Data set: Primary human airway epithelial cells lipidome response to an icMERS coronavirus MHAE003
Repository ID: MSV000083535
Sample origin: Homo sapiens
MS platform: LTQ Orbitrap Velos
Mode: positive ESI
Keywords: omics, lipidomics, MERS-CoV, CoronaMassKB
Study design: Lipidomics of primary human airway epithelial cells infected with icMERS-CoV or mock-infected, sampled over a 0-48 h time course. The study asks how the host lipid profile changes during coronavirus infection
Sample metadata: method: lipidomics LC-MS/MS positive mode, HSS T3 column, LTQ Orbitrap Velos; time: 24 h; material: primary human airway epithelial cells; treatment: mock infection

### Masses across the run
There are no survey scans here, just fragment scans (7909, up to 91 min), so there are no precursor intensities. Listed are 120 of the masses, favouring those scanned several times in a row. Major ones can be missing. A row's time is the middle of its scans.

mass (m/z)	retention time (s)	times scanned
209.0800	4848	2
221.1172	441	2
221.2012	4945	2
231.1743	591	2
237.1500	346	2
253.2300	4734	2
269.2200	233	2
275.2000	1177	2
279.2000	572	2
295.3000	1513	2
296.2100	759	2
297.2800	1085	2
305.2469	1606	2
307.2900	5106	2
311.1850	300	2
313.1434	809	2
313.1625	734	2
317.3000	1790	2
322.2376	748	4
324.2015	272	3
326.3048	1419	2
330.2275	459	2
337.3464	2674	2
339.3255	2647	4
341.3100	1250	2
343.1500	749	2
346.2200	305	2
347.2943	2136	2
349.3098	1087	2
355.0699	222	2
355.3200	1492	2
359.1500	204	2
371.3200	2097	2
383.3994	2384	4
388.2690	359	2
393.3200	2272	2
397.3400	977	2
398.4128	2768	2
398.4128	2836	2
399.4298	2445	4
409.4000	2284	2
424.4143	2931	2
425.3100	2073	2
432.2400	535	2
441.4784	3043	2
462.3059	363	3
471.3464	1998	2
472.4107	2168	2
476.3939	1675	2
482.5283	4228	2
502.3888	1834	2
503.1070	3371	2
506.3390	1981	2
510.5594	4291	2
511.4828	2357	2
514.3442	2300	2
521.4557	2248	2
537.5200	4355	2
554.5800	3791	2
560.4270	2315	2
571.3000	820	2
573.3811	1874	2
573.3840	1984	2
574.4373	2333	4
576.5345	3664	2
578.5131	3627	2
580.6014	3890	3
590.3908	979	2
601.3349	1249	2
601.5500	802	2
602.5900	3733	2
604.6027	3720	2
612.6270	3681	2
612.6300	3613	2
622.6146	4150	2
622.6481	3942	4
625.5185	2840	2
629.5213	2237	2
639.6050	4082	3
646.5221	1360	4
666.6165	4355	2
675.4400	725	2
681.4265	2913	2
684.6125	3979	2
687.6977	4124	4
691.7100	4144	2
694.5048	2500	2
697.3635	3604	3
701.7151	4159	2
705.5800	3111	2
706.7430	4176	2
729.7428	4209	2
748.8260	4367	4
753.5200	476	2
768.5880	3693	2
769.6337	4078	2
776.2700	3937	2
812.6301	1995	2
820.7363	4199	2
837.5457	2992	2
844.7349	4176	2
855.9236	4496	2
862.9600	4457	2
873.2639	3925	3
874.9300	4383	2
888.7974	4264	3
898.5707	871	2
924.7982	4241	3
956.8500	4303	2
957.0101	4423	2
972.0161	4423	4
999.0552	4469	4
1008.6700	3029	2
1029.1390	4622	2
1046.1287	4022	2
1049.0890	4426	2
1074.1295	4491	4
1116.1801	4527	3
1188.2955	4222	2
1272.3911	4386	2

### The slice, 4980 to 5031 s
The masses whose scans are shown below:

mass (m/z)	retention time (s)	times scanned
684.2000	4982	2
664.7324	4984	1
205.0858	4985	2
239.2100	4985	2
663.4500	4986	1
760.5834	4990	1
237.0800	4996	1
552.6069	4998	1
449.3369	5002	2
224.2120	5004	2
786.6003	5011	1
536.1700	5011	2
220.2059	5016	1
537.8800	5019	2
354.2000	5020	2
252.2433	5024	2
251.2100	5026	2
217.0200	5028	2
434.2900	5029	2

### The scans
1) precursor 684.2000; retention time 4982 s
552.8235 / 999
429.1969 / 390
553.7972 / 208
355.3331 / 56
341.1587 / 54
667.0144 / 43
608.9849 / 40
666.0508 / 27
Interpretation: Reads as siloxane background ion. A better scan would help confirm this.

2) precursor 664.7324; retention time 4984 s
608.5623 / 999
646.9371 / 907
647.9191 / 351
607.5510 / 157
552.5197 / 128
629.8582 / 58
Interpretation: Reads as inorganic or metal-containing ion.

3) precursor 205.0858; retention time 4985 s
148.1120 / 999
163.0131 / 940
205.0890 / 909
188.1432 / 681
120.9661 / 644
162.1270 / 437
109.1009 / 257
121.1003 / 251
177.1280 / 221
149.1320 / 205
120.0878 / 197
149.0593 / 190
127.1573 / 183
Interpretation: No formula scored well. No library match.

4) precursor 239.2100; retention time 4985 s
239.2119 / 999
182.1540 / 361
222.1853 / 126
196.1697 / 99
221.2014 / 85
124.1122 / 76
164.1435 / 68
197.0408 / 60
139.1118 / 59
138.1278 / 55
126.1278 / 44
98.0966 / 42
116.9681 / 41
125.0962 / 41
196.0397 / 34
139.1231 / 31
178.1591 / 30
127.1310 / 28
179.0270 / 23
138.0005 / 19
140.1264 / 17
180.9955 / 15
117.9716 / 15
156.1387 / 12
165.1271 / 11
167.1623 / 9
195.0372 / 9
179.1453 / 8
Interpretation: C14H27N2O+; most likely C14H26N2O as [M+H]+. No structure assigned.
Peak formulas, by exact mass: 98.0966 C6H12N+ | 124.1122 C8H14N+ | 125.0962 C8H13O+ | 126.1278 C8H16N+ | 138.1278 C9H16N+ | 139.1118 C9H15O+ | 139.1231 C8H15N2+ | 164.1435 C11H18N+ (loss of C3H9NO) | 178.1591 C12H20N+ (loss of C2H7NO) | 182.1540 C11H20NO+ (loss of C3H7N) | 196.1697 C12H22NO+ (loss of C2H5N) | 221.2014 C14H25N2+ (loss of H2O) | 222.1853 C14H24NO+ (loss of NH3) | 239.2119 C14H27N2O+ precursor

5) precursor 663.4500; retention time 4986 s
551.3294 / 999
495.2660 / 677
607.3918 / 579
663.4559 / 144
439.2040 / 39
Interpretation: Likely Tris(2,4-di-tert-butylphenyl)phosphate, CC(C)(C)c1ccc(OP(=O)(Oc2ccc(C(C)(C)C)cc2C(C)(C)C)Oc2ccc(C(C)(C)C)cc2C(C)(C)C)c(C(C)(C)C)c1 (C42H63O4P, [M+H]+). Class: Organic phosphoric acids and derivatives.
Chance of each structure for C42H63O4P [M+H]+: 0.80 Tris(2,4-di-tert-butylphenyl)phosphate, CC(C)(C)c1ccc(OP(=O)(Oc2ccc(C(C)(C)C)cc2C(C)(C)C)Oc2ccc(C(C)(C)C)cc2C(C)(C)C)c(C(C)(C)C)c1 | 0.04 tris(3,5-ditert-butylphenyl) phosphate, CC(C)(C)c1cc(OP(=O)(Oc2cc(C(C)(C)C)cc(C(C)(C)C)c2)Oc2cc(C(C)(C)C)cc(C(C)(C)C)c2)cc(C(C)(C)C)c1 | 0.16 other
Peak formulas, by exact mass: 495.2660 C30H40O4P+ | 551.3294 C34H48O4P+ | 607.3918 C38H56O4P+ (loss of C4H8) | 663.4559 C42H64O4P+ precursor

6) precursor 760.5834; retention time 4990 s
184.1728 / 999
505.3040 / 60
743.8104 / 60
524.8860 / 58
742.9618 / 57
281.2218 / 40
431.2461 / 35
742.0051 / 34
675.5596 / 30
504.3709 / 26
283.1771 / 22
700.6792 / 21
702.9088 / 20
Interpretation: Best ion formula, uncertain: C42H83NO8P+. Some main peaks are unassigned, so the spectrum may be mixed.

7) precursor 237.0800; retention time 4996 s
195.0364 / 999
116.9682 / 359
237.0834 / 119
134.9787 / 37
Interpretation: Reads as inorganic or metal-containing ion.

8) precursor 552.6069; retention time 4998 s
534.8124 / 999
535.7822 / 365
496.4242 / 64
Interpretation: Best ion formula, uncertain: C37H78NO+.

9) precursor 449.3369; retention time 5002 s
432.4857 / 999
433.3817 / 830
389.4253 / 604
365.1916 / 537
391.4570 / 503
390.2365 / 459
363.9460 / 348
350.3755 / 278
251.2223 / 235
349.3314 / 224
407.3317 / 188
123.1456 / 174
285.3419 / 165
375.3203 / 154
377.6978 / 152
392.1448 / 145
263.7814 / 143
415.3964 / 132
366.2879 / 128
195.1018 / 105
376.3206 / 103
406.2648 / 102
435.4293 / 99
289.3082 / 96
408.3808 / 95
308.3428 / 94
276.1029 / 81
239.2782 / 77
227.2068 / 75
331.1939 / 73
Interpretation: Best ion formula, uncertain: C26H45N2O4+. A better scan would help confirm this. Some main peaks are unassigned, so the spectrum may be mixed.

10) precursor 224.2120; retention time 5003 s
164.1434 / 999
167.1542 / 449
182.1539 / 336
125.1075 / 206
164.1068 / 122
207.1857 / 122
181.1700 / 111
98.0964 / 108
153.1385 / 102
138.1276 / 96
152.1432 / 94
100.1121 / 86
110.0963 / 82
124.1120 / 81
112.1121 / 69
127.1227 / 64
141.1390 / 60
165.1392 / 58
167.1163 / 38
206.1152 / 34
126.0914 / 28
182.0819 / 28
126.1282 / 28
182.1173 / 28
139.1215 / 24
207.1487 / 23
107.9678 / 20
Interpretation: C13H26N3+; most likely C13H25N3 as [M+H]+. No structure assigned.
Chance of each structure for C13H25N3 [M+H]+: 0.11 CC(C)C1N2CC3(C)CN1CC(C)(C2)C3N | 0.89 other
Peak formulas, by exact mass: 98.0964 C6H12N+ | 100.1121 C6H14N+ | 110.0963 C7H12N+ | 112.1121 C7H14N+ | 124.1120 C8H14N+ | 125.1075 C7H13N2+ (loss of C6H13N) | 127.1227 C7H15N2+ (loss of C6H11N) | 138.1276 C9H16N+ (loss of C4H10N2) | 141.1390 C8H17N2+ (loss of C5H9N) | 152.1432 C10H18N+ (loss of C3H8N2) | 153.1385 C9H17N2+ (loss of C4H9N) | 164.1434 C11H18N+ (loss of C2H8N2) | 165.1392 C10H17N2+ (loss of C3H9N) | 167.1542 C10H19N2+ (loss of C3H7N) | 181.1700 C11H21N2+ (loss of C2H5N) | 207.1857 C13H23N2+ (loss of NH3)

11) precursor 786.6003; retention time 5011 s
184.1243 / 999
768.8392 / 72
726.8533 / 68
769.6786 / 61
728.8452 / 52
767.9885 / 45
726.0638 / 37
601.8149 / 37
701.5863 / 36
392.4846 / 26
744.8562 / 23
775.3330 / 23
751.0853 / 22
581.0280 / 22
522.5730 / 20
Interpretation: Best ion formula, uncertain: C44H85NO8P+. Class: Glycerophospholipids.

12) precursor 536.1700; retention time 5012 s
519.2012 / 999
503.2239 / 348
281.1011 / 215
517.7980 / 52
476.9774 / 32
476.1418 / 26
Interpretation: Reads as siloxane background ion. A better scan would help confirm this.

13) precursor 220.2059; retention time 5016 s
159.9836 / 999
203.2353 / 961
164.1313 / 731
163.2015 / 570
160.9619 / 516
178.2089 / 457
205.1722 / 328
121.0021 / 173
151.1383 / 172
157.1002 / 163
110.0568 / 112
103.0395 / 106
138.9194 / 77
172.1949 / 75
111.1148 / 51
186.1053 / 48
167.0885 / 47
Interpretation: Best ion formula, uncertain: C15H26N+. A better scan would help confirm this. Some main peaks are unassigned, so the spectrum may be mixed.

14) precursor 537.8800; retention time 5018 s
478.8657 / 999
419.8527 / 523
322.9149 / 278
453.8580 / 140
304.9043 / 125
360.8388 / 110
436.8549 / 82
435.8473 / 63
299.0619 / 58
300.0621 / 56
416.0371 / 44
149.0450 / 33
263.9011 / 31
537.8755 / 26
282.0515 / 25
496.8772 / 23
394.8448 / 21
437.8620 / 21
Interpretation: Reads as inorganic or metal-containing ion.

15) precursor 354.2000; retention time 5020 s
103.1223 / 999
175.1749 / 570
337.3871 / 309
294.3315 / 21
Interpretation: Tentatively Marimastat, CNC(=O)C(NC(=O)C(CC(C)C)C(O)C(=O)NO)C(C)(C)C (C15H29N3O5, [M+Na]+).
Peak formulas, by exact mass: 103.1223 C5H15N2+

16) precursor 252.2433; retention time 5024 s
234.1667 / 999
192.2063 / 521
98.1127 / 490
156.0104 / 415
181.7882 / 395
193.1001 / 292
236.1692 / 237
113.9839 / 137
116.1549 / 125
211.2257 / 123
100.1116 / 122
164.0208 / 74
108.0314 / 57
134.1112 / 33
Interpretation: Composition C15H30N3+; not identified further. A better scan would help confirm this. Some main peaks are unassigned, so the spectrum may be mixed.

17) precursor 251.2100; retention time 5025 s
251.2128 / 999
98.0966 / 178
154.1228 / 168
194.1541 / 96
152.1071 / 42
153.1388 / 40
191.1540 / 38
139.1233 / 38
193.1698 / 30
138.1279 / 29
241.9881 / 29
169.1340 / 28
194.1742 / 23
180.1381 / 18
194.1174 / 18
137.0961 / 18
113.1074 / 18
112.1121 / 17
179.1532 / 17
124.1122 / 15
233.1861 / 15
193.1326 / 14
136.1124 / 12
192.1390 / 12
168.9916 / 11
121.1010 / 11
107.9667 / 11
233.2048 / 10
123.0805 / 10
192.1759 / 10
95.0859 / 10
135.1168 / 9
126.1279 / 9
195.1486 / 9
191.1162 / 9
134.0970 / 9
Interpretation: Tentative formulas, best first: C15H27N2O+ 0.71. If right, neutral C15H26N2O, [M+H]+. Assuming C15H27N2O+: fragment formulas: 195.1486 C11H19N2O+, 194.1541 C12H20NO+, 193.1698 C12H21N2+, 193.1326 C11H17N2O+, 192.1759 C13H22N+, 192.1390 C12H18NO+, 191.1540 C12H19N2+, 180.1381 C11H18NO+, 179.1532 C11H19N2+, 169.1340 C9H17N2O+, 154.1228 C9H16NO+, 153.1388 C9H17N2+, 152.1071 C9H14NO+, 139.1233 C8H15N2+, 138.1279 C9H16N+, 137.0961 C9H13O+, 136.1124 C9H14N+, 135.1168 C10H15+, 134.0970 C9H12N+, 126.1279 C8H16N+, 124.1122 C8H14N+, 123.0805 C8H11O+, 121.1010 C9H13+, 113.1074 C6H13N2+, 112.1121 C7H14N+, 98.0966 C6H12N+, 95.0859 C7H11+. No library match.

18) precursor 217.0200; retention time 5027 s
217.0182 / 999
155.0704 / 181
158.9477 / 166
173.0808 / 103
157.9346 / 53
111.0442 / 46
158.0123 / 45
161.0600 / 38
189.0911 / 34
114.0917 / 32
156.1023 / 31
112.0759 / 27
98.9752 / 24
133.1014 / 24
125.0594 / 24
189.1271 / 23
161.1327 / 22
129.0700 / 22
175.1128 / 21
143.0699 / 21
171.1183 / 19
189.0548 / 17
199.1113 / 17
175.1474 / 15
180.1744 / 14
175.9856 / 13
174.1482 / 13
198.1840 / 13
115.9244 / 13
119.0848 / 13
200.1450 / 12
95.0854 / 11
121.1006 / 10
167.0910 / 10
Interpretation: No formula scored well. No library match.

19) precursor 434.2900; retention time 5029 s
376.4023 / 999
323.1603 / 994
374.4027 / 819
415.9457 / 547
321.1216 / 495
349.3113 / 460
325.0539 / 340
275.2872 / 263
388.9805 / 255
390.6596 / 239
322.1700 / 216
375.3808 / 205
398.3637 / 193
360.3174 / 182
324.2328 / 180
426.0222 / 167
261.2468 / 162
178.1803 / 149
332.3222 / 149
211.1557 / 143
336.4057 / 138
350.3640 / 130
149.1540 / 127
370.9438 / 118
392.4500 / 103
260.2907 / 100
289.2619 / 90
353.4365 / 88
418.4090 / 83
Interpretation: Best ion formula, uncertain: C25H40NO5+. A better scan would help confirm this. Some main peaks are unassigned, so the spectrum may be mixed.

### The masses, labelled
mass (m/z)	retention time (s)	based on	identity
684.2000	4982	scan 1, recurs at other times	probably a siloxane background ion (perhaps background, or a peak's tail)
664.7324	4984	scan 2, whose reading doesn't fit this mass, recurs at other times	no label (perhaps background, or a peak's tail)
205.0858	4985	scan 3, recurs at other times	no label (perhaps background, or a peak's tail)
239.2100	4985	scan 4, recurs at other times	probably C14H26N2O [M+H]+ (perhaps background, or a peak's tail)
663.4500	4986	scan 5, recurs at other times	likely Tris(2,4-di-tert-butylphenyl)phosphate, C42H63O4P [M+H]+, usually a lab contaminant (perhaps background, or a peak's tail)
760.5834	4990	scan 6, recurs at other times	tentatively C42H83NO8P+ (the spectrum may be mixed) (perhaps background, or a peak's tail)
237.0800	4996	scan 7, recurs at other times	probably an inorganic or metal-containing ion (perhaps background, or a peak's tail)
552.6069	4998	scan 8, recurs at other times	tentatively C37H78NO+ (perhaps background, or a peak's tail)
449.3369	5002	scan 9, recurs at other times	tentatively C26H45N2O4+ (the spectrum may be mixed) (perhaps background, or a peak's tail)
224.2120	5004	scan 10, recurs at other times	probably C13H25N3 [M+H]+ (perhaps background, or a peak's tail)
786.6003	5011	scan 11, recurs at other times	tentatively C44H85NO8P+ (perhaps background, or a peak's tail)
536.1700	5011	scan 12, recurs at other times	probably a siloxane background ion (perhaps background, or a peak's tail)
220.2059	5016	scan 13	tentatively C15H26N+ (the spectrum may be mixed)
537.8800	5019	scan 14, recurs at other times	probably an inorganic or metal-containing ion (perhaps background, or a peak's tail)
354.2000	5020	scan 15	tentatively Marimastat, C15H29N3O5 [M+Na]+
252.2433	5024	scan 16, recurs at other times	probably C15H30N3+ (the spectrum may be mixed) (perhaps background, or a peak's tail)
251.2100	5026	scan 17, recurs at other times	no label (perhaps background, or a peak's tail)
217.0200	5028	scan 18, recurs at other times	no label (perhaps background, or a peak's tail)
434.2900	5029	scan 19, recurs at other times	tentatively C25H40NO5+ (the spectrum may be mixed) (perhaps background, or a peak's tail)